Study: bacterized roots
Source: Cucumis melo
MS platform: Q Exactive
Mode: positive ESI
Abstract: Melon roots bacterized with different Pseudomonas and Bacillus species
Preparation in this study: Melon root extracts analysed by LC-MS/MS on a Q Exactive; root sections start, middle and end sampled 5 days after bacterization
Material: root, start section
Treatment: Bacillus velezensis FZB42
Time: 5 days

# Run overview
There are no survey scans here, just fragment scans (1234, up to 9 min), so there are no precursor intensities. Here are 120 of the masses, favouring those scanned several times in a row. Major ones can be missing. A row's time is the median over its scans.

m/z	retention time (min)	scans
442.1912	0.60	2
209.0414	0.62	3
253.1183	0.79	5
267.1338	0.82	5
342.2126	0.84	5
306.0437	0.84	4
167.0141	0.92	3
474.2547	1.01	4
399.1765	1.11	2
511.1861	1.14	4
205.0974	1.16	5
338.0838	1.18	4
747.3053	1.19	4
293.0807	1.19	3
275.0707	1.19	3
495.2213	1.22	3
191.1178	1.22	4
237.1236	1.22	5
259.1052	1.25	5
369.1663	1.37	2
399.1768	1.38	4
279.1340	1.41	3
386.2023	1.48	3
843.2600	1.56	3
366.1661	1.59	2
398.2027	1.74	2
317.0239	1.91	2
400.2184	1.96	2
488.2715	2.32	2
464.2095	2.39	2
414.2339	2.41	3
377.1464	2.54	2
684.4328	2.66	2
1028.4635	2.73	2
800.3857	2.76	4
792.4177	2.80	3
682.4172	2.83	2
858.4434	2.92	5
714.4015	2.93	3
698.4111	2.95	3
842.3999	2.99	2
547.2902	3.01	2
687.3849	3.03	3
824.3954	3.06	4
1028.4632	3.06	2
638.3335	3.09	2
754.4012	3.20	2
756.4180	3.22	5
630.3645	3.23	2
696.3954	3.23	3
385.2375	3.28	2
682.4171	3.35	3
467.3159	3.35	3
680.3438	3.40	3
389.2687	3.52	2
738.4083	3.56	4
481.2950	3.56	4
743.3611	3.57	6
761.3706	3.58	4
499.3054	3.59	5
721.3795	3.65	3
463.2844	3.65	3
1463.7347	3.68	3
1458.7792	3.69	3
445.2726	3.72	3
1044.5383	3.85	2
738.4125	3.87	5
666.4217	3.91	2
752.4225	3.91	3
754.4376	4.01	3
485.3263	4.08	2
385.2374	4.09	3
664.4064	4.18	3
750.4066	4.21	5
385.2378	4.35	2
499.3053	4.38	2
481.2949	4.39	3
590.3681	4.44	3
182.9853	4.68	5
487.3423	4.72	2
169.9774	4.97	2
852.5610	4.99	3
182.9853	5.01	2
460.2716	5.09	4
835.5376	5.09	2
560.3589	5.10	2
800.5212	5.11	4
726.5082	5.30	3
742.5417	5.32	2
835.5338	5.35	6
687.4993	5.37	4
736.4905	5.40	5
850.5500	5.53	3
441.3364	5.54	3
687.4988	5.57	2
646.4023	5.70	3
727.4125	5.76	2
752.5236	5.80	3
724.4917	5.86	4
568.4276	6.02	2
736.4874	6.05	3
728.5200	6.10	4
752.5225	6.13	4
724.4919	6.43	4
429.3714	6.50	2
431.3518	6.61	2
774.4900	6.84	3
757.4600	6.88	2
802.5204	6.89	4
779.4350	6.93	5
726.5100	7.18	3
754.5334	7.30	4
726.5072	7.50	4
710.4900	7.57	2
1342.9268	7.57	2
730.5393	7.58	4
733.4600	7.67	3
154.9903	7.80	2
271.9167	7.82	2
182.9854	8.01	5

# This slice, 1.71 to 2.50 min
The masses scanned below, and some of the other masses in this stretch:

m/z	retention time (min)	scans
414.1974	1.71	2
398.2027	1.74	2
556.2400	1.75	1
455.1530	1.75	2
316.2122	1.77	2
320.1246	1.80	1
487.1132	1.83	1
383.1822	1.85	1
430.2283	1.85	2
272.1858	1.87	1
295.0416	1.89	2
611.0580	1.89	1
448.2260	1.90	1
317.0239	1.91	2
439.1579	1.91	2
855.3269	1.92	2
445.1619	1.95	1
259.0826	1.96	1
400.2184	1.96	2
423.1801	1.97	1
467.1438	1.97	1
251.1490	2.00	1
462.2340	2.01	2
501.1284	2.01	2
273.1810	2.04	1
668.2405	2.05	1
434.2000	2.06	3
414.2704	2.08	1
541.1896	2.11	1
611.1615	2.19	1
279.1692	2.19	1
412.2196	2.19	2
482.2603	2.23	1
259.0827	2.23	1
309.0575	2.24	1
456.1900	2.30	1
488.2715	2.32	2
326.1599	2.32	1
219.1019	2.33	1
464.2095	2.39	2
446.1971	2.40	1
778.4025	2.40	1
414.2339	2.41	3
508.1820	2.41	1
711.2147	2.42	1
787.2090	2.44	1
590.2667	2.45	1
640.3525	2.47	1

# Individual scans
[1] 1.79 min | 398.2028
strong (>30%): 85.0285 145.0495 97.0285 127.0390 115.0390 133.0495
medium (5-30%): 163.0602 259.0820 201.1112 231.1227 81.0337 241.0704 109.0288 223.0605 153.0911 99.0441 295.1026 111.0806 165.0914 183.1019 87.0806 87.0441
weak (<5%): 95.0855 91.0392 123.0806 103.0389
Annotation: Tentatively C=C(C)CCOC1OC(COC2OCC(O)C(O)C2O)C(O)C(O)C1O or a related isomer (C16H28O10, [M+NH4]+). Class: Fatty Acyls.
Peak assignments: 81.0337 C5H5O+; 85.0285 C4H5O2+; 87.0441 C4H7O2+; 87.0806 C5H11O+; 91.0392 C3H7O3+; 95.0855 C7H11+; 97.0285 C5H5O2+; 99.0441 C5H7O2+; 103.0389 C4H7O3+; 109.0288 C6H5O2+; 111.0806 C7H11O+; 115.0390 C5H7O3+; 123.0806 C8H11O+; 127.0390 C6H7O3+; 133.0495 C5H9O4+; 145.0495 C6H9O4+; 153.0911 C9H13O2+; 163.0602 C6H11O5+; 165.0914 C10H13O2+; 183.1019 C10H15O3+; 201.1112 C10H17O4+ loss of C6H15NO6; 231.1227 C11H19O5+ loss of C5H13NO5; 295.1026 C11H19O9+ loss of C5H13NO
Ranked candidates for C16H28O10 [M+NH4]+: 0.08 C=C(C)CCOC1OC(COC2OCC(O)C(O)C2O)C(O)C(O)C1O; 0.05 C=C(C)CCOC1OC(COC2OC(CO)C(O)C2O)C(O)C(O)C1O; 0.05 CCC=CCOC1OC(COC2OCC(O)C(O)C2O)C(O)C(O)C1O; 0.82 none of these

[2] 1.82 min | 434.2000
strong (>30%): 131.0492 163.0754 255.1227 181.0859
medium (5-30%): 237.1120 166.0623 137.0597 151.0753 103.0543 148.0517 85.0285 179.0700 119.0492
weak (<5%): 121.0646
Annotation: Tentatively COc1cc(C=CCO)ccc1OC(CO)COC1OC(CO)C(O)C(O)C1O or a related isomer (C19H28O10, [M+NH4]+).
Peak assignments: 85.0285 C4H5O2+; 103.0543 C8H7+; 119.0492 C8H7O+; 121.0646 C8H9O+; 131.0492 C9H7O+; 137.0597 C8H9O2+; 151.0753 C9H11O2+; 163.0754 C10H11O2+; 166.0623 C9H10O3+•; 179.0700 C10H11O3+; 181.0859 C10H13O3+; 237.1120 C13H17O4+ loss of C6H15NO6; 255.1227 C13H19O5+ loss of C6H13NO5
Ranked candidates for C19H28O10 [M+NH4]+: 0.28 COc1cc(C=CCO)ccc1OC(CO)COC1OC(CO)C(O)C(O)C1O; 0.13 COc1cc(C=CCOC(CO)COC2OC(CO)C(O)C(O)C2O)ccc1O; 0.59 none of these

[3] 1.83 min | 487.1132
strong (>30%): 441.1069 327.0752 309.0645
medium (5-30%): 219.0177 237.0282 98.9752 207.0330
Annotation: Likely metal adduct ion.

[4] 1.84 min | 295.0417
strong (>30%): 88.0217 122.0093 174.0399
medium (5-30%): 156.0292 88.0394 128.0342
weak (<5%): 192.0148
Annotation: Tentative composition C9H15N2O5S2+. Another ion of the same compound would help confirm this.
Peak assignments: 88.0217 C3H6NS+; 88.0394 C3H6NO2+; 128.0342 C5H6NO3+ loss of C4H9NO2S2; 156.0292 C6H6NO4+ loss of C3H9NOS2

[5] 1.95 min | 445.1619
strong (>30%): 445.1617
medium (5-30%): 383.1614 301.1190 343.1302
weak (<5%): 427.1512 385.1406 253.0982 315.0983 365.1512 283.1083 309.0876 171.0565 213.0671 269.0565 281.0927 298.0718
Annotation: C17H30N2NaO8S+; most likely C17H30N2O8S as [M+Na]+. No structure assigned. Another ion of the same compound would help confirm this.
Peak assignments: 171.0565 C5H12N2NaOS+; 253.0982 C10H18N2NaO2S+ loss of C7H12O6; 283.1083 C11H20N2NaO3S+ loss of C6H10O5; 309.0876 C12H18N2NaO4S+ loss of C5H12O4; 315.0983 C11H20N2NaO5S+ loss of C6H10O3; 343.1302 C13H24N2NaO5S+ loss of C4H6O3; 365.1512 C16H26N2NaO4S+ loss of CH4O4; 383.1614 C16H28N2NaO5S+ loss of CH2O3; 385.1406 C15H26N2NaO6S+ loss of C2H4O2; 427.1512 C17H28N2NaO7S+ loss of H2O; 445.1617 C17H30N2NaO8S+ (precursor)

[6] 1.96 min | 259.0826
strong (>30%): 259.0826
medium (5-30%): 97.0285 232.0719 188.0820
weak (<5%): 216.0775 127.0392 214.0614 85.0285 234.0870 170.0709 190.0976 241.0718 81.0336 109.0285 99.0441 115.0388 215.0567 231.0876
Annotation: C12H11N4O3+; most likely C12H10N4O3 as [M+H]+. No structure assigned. Class: Pteridines and derivatives.
Peak assignments: 81.0336 C5H5O+ loss of C7H6N4O2; 85.0285 C4H5O2+ loss of C8H6N4O; 97.0285 C5H5O2+ loss of C7H6N4O; 99.0441 C5H7O2+ loss of C7H4N4O; 109.0285 C6H5O2+ loss of C6H6N4O; 115.0388 C5H7O3+ loss of C7H4N4; 127.0392 C6H7O3+ loss of C6H4N4; 170.0709 C10H8N3+ loss of C2H3NO3; 188.0820 C10H10N3O+ loss of C2HNO2; 214.0614 C11H8N3O2+ loss of CH3NO; 215.0567 C10H7N4O2+ loss of C2H4O; 216.0775 C11H10N3O2+ loss of HNCO; 231.0876 C11H11N4O2+ loss of CO; 232.0719 C11H10N3O3+ loss of HCN; 241.0718 C12H9N4O2+ loss of H2O; 259.0826 C12H11N4O3+ (precursor)
Ranked candidates for C12H10N4O3 [M+H]+: 0.15 11-hydroxylumichrome, Cc1cc2nc3[nH]c(=O)[nH]c(=O)c3nc2cc1CO; 0.11 10-(2-hydroxyethyl)benzo[g]pteridine-2,4-dione, O=c1nc2n(CCO)c3ccccc3nc-2c(=O)[nH]1; 0.05 8-methoxy-7-methyl-1H-benzo[g]pteridine-2,4-dione, COc1cc2nc3[nH]c(=O)[nH]c(=O)c3nc2cc1C; 0.03 10-hydroxy-7,8-dimethylbenzo[g]pteridine-2,4-dione, Cc1cc2nc3c(=O)[nH]c(=O)nc-3n(O)c2cc1C; 0.66 none of these

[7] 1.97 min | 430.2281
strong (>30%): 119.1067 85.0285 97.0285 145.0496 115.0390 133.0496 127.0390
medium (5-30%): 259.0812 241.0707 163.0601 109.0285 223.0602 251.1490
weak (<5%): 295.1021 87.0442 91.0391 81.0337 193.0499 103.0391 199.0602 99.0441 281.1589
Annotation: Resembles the [M+NH4]+ spectrum of 3-Hexenylvicianoside (CCC=CCCOC1OC(COC2OCC(O)C(O)C2O)C(O)C(O)C1O, m/z 412.2177); the precursor differs by +H2O. (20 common, 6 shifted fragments) That gives C17H36NO11+. The scaffold is a hypothesis.
Peak assignments: 85.0285 C4H5O2+; 87.0442 C4H7O2+; 91.0391 C3H7O3+; 97.0285 C5H5O2+; 99.0441 C5H7O2+; 103.0391 C4H7O3+; 109.0285 C6H5O2+; 115.0390 C5H7O3+; 119.1067 C6H15O2+; 127.0390 C6H7O3+; 133.0496 C5H9O4+; 145.0496 C6H9O4+; 163.0601 C6H11O5+; 193.0499 C10H9O4+; 199.0602 C9H11O5+; 223.0602 C11H11O5+; 251.1490 C11H23O6+ loss of C6H13NO5; 281.1589 C12H25O7+ loss of C5H11NO4

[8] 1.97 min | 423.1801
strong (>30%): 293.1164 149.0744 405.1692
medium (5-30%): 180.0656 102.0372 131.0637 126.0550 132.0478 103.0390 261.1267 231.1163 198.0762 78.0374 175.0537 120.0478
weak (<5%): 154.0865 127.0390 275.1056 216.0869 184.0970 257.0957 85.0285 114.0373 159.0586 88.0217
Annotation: Elutes with scan 5, and together they fit one molecule, C17H30N2O8S, as [M+Na]+ there and [M+H]+ here. That would make the ion C17H31N2O8S+.
Peak assignments: 78.0374 C2H8NS+; 102.0372 C4H8NS+; 103.0390 C4H7O3+; 120.0478 C4H10NOS+; 126.0550 C6H8NO2+; 127.0390 C6H7O3+; 131.0637 C5H11N2S+; 132.0478 C5H10NOS+; 149.0744 C5H13N2OS+; 154.0865 C8H12NO2+; 180.0656 C9H10NO3+; 198.0762 C9H12NO4+; 231.1163 C10H19N2O2S+ loss of C7H12O6; 261.1267 C11H21N2O3S+ loss of C6H10O5; 293.1164 C11H21N2O5S+ loss of C6H10O3; 405.1692 C17H29N2O7S+ loss of H2O
Ranked candidates for C17H30N2O8S [M+H]+: 0.11 CC(C)(CO)C(O)C(=O)NCCC(=O)NCCSC(=O)CC(O)CCC(=O)O; 0.05 CC(O)(CC(=O)O)CC(=O)SCCNC(=O)CCNC(=O)C(O)C(C)(C)CO (in silico); 0.84 none of these

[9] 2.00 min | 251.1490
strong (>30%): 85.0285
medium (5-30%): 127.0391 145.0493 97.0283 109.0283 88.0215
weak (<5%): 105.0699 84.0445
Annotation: C11H23O6+; most likely C11H22O6 as [M+H]+. No structure assigned.
Peak assignments: 85.0285 C4H5O2+; 97.0283 C5H5O2+; 105.0699 C8H9+; 109.0283 C6H5O2+; 127.0391 C6H7O3+

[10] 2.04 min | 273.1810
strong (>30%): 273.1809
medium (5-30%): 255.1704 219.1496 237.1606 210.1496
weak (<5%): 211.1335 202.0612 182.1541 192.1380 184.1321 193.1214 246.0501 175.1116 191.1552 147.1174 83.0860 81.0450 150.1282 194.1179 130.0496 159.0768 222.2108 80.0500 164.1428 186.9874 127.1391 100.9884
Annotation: C13H25N2O4+; most likely C13H24N2O4 as [M+H]+. No structure assigned.
Peak assignments: 80.0500 C5H6N+ loss of C8H19NO4; 81.0450 C4H5N2+ loss of C9H20O4; 83.0860 C6H11+ loss of C7H14N2O4; 130.0496 C5H8NO3+ loss of C8H17NO; 147.1174 C11H15+; 150.1282 C10H16N+ loss of C3H9NO4; 159.0768 C6H11N2O3+ loss of C7H14O; 164.1428 C11H18N+ loss of C2H7NO4; 175.1116 C12H15O+; 182.1541 C11H20NO+ loss of C2H5NO3; 191.1552 C12H19N2+; 192.1380 C12H18NO+; 193.1214 C12H17O2+; 194.1179 C11H16NO2+; 210.1496 C12H20NO2+ loss of CH5NO2; 211.1335 C12H19O3+ loss of CH6N2O; 219.1496 C13H19N2O+ loss of 3 H2O; 237.1606 C13H21N2O2+ loss of 2 H2O; 255.1704 C13H23N2O3+ loss of H2O; 273.1809 C13H25N2O4+ (precursor)

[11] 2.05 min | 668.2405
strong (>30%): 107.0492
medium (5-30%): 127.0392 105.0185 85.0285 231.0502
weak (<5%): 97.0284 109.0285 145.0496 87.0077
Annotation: C27H42NO18+; most likely C27H38O18 as [M+NH4]+. No structure assigned.
Peak assignments: 85.0285 C4H5O2+; 97.0284 C5H5O2+; 105.0185 C3H5O4+; 107.0492 C7H7O+; 109.0285 C6H5O2+; 127.0392 C6H7O3+; 231.0502 C9H11O7+

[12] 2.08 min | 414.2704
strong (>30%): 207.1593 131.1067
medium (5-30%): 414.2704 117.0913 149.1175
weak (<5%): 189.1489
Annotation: Tentative composition C18H40NO9+.
Peak assignments: 117.0913 C6H13O2+; 131.1067 C7H15O2+; 149.1175 C7H17O3+; 189.1489 C10H21O3+; 207.1593 C10H23O4+; 414.2704 C18H40NO9+ (precursor)

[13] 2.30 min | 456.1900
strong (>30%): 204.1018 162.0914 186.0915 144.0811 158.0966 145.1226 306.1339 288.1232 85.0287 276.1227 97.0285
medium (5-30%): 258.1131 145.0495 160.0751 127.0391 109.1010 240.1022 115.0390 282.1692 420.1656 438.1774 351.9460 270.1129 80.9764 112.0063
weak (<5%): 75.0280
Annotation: Formula candidates: C18H34NO10S+, score 0.45. Fragments with one fitting formula: 158.0966 C11H12N+, 145.1226 C8H17O2+, 144.0811 C10H10N+, 127.0391 C6H7O3+, 115.0390 C5H7O3+, 109.1010 C8H13+, 97.0285 C5H5O2+, 85.0287 C4H5O2+.

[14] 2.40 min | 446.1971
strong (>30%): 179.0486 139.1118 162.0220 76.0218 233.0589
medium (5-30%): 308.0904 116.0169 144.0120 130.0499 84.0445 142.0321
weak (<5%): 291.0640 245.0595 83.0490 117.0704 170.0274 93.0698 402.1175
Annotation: C19H32N3O7S+; most likely C19H31N3O7S as [M+H]+. No structure assigned. Class: Carboxylic acids and derivatives.
Peak assignments: 76.0218 C2H6NS+; 84.0445 C4H6NO+; 116.0169 C4H6NOS+; 130.0499 C5H8NO3+; 139.1118 C9H15O+; 142.0321 C6H8NOS+; 144.0120 C5H6NO2S+; 162.0220 C5H8NO3S+; 291.0640 C10H15N2O6S+ loss of C9H17NO; 308.0904 C10H18N3O6S+ loss of C9H14O
Ranked candidates: 0.06 GSHNA, CCCCCC1OC(O)CC1SCC(NC(=O)CCC(N)C(=O)O)C(=O)NCC(=O)O as [M+H-H2O]+; 0.04 CCCCC=CC(CC=O)SCC(NC(=O)CCC(N)C(=O)O)C(=O)NCC(=O)O as [M+H]+; 0.03 4-hydroxynonenal glutathione, CCCCCC(O)C(CC=O)SCC(NC(=O)CCC(N)C(=O)O)C(=O)NCC(=O)O as [M+H-H2O]+; 0.87 none of these

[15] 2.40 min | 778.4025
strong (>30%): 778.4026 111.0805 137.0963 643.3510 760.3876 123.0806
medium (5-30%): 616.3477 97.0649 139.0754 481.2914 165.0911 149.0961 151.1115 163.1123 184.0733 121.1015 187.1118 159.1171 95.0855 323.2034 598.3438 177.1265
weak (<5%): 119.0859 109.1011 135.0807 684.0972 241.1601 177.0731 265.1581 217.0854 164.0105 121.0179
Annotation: Precursor loses C6H10O5 to 616.3477. Fragments with one fitting formula: 163.1123 C11H15O+, 159.1171 C12H15+, 151.1115 C10H15O+, 149.0961 C10H13O+, 137.0963 C9H13O+, 135.0807 C9H11O+, 123.0806 C8H11O+, 119.0859 C9H11+, 111.0805 C7H11O+, 109.1011 C8H13+, 97.0649 C6H9O+, 95.0855 C7H11+.

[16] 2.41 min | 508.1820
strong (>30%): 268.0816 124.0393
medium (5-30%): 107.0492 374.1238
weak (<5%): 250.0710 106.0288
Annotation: C24H30NO11+; most likely C24H29NO11 as [M+H]+. No structure assigned. Class: Organooxygen compounds.
Peak assignments: 107.0492 C7H7O+; 124.0393 C6H6NO2+; 250.0710 C12H12NO5+; 268.0816 C12H14NO6+; 374.1238 C19H20NO7+ loss of C5H10O4

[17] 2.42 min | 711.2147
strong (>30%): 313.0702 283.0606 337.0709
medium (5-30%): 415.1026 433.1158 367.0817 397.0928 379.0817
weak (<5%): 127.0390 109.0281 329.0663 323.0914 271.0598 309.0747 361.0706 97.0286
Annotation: Tentatively CC1OC(OC2C(c3c(OC4OCC(O)C(O)C4O)cc4oc(-c5ccc(O)cc5)cc(=O)c4c3O)OC(CO)C(O)C2O)C(O)C(O)C1O or a related isomer (C32H38O18, [M+H]+). Class: Flavonoids.
Peak assignments: 109.0281 C6H5O2+; 127.0390 C6H7O3+; 283.0606 C16H11O5+; 313.0702 C17H13O6+; 337.0709 C19H13O6+; 367.0817 C20H15O7+; 379.0817 C21H15O7+; 397.0928 C21H17O8+; 415.1026 C21H19O9+

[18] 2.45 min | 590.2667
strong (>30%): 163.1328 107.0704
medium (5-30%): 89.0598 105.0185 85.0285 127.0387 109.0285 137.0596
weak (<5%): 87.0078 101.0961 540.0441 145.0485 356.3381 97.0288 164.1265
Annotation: Tentative composition C23H44NO16+.
Peak assignments: 85.0285 C4H5O2+; 87.0078 C3H3O3+; 89.0598 C4H9O2+; 101.0961 C6H13O+; 105.0185 C3H5O4+; 107.0704 C4H11O3+; 109.0285 C6H5O2+; 127.0387 C6H7O3+; 137.0596 C8H9O2+; 163.1328 C8H19O3+

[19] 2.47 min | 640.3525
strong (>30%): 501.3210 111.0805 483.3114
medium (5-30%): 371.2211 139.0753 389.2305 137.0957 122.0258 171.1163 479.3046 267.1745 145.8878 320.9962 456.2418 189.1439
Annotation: Tentative composition C33H54NO9S+.
Peak assignments: 111.0805 C7H11O+; 137.0957 C9H13O+; 139.0753 C8H11O2+; 171.1163 C13H15+; 267.1745 C19H23O+; 371.2211 C23H31O4+; 389.2305 C23H33O5+; 456.2418 C23H38NO6S+ loss of C10H16O3; 479.3046 C24H47O7S+ loss of C9H7NO2; 483.3114 C30H43O5+; 501.3210 C30H45O6+ loss of C3H9NO3S

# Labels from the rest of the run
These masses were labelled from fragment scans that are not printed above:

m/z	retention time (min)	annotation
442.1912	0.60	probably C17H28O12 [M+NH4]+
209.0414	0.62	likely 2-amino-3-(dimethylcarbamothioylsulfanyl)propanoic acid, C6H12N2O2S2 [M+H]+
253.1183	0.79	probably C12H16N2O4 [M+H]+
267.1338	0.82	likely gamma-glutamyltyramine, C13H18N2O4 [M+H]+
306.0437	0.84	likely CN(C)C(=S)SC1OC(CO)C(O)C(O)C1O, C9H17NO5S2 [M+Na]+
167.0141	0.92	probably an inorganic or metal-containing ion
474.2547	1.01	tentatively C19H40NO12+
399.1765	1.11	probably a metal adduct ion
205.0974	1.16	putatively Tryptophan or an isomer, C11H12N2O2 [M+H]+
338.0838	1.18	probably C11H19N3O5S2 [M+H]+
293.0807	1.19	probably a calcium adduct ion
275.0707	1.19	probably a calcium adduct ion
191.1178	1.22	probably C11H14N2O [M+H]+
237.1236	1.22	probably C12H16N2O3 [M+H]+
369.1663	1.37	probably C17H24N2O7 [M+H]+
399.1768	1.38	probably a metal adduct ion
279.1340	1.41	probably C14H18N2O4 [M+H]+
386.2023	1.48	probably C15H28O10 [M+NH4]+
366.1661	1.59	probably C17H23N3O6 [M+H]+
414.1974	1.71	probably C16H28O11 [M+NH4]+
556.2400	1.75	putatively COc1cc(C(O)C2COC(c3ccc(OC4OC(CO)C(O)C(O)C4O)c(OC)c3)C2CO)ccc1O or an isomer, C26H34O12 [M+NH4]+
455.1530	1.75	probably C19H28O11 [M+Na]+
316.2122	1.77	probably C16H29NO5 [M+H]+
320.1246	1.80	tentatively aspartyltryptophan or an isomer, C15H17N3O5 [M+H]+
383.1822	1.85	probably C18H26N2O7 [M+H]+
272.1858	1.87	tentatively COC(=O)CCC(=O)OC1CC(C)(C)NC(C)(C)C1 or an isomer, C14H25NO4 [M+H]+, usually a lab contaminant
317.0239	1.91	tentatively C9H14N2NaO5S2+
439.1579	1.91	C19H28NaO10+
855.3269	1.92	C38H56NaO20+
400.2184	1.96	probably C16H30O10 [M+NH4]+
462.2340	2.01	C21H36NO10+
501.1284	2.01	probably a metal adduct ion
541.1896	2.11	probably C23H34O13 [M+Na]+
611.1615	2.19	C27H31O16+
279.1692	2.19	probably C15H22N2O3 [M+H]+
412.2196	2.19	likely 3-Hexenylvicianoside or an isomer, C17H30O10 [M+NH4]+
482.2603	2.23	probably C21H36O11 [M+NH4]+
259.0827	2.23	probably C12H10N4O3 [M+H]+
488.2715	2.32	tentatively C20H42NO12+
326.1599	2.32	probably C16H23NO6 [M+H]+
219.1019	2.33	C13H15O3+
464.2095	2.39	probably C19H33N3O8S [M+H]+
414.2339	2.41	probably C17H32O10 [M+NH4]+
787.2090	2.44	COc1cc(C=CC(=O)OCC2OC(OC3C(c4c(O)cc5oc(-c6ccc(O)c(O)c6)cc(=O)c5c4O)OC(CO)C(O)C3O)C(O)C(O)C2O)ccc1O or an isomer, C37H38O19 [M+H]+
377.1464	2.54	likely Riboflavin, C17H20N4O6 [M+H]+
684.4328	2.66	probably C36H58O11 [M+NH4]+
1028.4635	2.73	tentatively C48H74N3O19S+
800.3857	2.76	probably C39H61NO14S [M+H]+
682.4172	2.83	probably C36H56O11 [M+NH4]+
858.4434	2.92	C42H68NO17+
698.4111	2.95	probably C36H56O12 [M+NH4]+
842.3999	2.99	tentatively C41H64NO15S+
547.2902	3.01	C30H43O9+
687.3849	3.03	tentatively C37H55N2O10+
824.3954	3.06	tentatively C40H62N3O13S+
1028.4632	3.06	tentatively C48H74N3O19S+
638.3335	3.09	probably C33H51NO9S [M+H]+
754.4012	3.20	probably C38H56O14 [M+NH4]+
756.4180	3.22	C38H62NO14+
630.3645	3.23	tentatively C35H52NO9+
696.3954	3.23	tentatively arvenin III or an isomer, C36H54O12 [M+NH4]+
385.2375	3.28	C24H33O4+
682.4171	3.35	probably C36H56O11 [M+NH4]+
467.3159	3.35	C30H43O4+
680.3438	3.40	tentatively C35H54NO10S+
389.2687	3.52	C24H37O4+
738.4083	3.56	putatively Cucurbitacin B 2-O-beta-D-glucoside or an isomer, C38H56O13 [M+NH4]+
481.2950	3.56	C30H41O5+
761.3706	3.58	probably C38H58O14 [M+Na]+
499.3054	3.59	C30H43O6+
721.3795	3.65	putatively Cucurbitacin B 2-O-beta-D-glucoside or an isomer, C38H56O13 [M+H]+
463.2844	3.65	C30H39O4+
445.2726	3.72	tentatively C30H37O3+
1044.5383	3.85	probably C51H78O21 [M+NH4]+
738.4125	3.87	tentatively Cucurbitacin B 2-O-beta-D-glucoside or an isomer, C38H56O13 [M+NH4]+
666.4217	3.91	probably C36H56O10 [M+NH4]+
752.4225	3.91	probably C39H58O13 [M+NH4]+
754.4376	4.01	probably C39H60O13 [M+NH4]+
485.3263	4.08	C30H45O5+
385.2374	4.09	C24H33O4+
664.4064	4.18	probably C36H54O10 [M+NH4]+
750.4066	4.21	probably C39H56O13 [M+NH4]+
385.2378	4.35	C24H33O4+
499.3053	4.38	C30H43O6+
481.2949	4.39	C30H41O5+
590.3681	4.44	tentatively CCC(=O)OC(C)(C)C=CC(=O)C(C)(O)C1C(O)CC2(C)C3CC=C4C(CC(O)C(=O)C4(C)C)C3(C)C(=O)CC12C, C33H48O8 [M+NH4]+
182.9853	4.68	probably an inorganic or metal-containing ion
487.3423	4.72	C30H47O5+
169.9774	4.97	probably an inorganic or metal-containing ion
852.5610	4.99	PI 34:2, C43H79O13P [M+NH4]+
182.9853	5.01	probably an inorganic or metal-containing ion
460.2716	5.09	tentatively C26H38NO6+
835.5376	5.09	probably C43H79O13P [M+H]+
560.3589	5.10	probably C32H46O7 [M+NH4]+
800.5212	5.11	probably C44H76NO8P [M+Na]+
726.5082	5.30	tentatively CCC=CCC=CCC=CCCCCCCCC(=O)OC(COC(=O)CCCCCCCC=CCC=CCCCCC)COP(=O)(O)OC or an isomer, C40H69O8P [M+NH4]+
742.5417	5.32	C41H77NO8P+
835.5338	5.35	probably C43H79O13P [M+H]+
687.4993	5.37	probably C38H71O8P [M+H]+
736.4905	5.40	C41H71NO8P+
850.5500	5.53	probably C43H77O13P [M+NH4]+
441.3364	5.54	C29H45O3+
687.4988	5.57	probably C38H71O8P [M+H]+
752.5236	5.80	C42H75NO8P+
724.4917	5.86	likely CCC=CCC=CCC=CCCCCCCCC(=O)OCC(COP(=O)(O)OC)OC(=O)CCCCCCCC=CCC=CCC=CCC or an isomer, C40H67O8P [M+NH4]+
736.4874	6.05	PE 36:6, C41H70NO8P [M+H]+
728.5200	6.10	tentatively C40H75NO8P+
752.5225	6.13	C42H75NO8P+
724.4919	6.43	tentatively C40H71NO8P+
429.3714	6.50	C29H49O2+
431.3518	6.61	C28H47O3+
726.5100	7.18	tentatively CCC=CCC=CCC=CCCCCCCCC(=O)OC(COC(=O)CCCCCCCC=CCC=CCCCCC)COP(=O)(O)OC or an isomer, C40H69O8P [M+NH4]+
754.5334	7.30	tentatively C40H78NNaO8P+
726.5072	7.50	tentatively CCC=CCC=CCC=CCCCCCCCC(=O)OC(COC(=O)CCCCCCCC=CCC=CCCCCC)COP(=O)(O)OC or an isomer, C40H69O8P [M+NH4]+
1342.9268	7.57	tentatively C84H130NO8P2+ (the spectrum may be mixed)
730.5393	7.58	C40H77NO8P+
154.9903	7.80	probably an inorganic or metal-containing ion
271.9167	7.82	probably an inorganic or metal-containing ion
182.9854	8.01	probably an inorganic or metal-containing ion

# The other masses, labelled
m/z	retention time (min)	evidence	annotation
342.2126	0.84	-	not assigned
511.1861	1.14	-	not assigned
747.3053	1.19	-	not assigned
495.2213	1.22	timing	probably [2M+Na]+ of the molecule that gives 237.1236 (C12H16N2O3)
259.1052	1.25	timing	probably [M+Na]+ of the molecule that gives 237.1236 (C12H16N2O3)
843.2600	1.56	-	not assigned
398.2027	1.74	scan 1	tentatively C=C(C)CCOC1OC(COC2OCC(O)C(O)C2O)C(O)C(O)C1O or an isomer, C16H28O10 [M+NH4]+
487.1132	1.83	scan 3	probably a metal adduct ion
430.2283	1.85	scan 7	C17H36NO11+
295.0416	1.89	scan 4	tentatively C9H15N2O5S2+
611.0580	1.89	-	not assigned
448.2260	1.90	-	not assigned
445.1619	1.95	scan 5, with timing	probably [M+Na]+ of the molecule that gives 423.1801 (C17H30N2O8S)
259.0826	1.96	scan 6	probably C12H10N4O3 [M+H]+
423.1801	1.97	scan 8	probably C17H30N2O8S [M+H]+
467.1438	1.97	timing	probably [M+2Na-H]+ of the molecule that gives 423.1801 (C17H30N2O8S)
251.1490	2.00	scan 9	probably C11H22O6 [M+H]+
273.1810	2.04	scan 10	probably C13H24N2O4 [M+H]+
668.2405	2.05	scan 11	probably C27H38O18 [M+NH4]+
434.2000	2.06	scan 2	tentatively COc1cc(C=CCO)ccc1OC(CO)COC1OC(CO)C(O)C(O)C1O or an isomer, C19H28O10 [M+NH4]+
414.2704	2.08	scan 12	tentatively C18H40NO9+
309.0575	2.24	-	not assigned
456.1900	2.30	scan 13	not assigned
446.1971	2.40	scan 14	probably C19H31N3O7S [M+H]+
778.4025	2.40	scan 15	not assigned
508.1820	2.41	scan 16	probably C24H29NO11 [M+H]+
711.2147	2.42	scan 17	tentatively CC1OC(OC2C(c3c(OC4OCC(O)C(O)C4O)cc4oc(-c5ccc(O)cc5)cc(=O)c4c3O)OC(CO)C(O)C2O)C(O)C(O)C1O or an isomer, C32H38O18 [M+H]+
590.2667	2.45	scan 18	tentatively C23H44NO16+
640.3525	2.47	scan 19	tentatively C33H54NO9S+
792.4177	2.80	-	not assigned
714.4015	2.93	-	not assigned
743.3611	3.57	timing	probably [M+Na]+ of the molecule that gives 721.3795 (putatively Cucurbitacin B 2-O-beta-D-glucoside or an isomer)
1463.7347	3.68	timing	probably [2M+Na]+ of the molecule that gives 721.3795 (putatively Cucurbitacin B 2-O-beta-D-glucoside or an isomer)
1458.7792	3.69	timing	probably [2M+NH4]+ of the molecule that gives 721.3795 (putatively Cucurbitacin B 2-O-beta-D-glucoside or an isomer)
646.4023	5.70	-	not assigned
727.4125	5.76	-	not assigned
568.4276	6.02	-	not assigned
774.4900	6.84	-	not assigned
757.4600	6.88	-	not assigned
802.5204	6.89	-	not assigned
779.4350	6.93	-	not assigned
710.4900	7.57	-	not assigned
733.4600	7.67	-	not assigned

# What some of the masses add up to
- At 1.22 min, 3 masses probably come from one molecule, C12H16N2O3: 237.1236 [M+H]+, 259.1052 [M+Na]+ and 495.2213 [2M+Na]+.
- At 1.97 min, 3 masses probably come from one molecule, C17H30N2O8S: 423.1801 [M+H]+, 445.1619 [M+Na]+ and 467.1438 [M+2Na-H]+.
- At 3.65 min, 4 masses probably come from one molecule, putatively Cucurbitacin B 2-O-beta-D-glucoside or an isomer (C38H56O13): 721.3795 [M+H]+, 743.3611 [M+Na]+, 1463.7347 [2M+Na]+ and 1458.7792 [2M+NH4]+.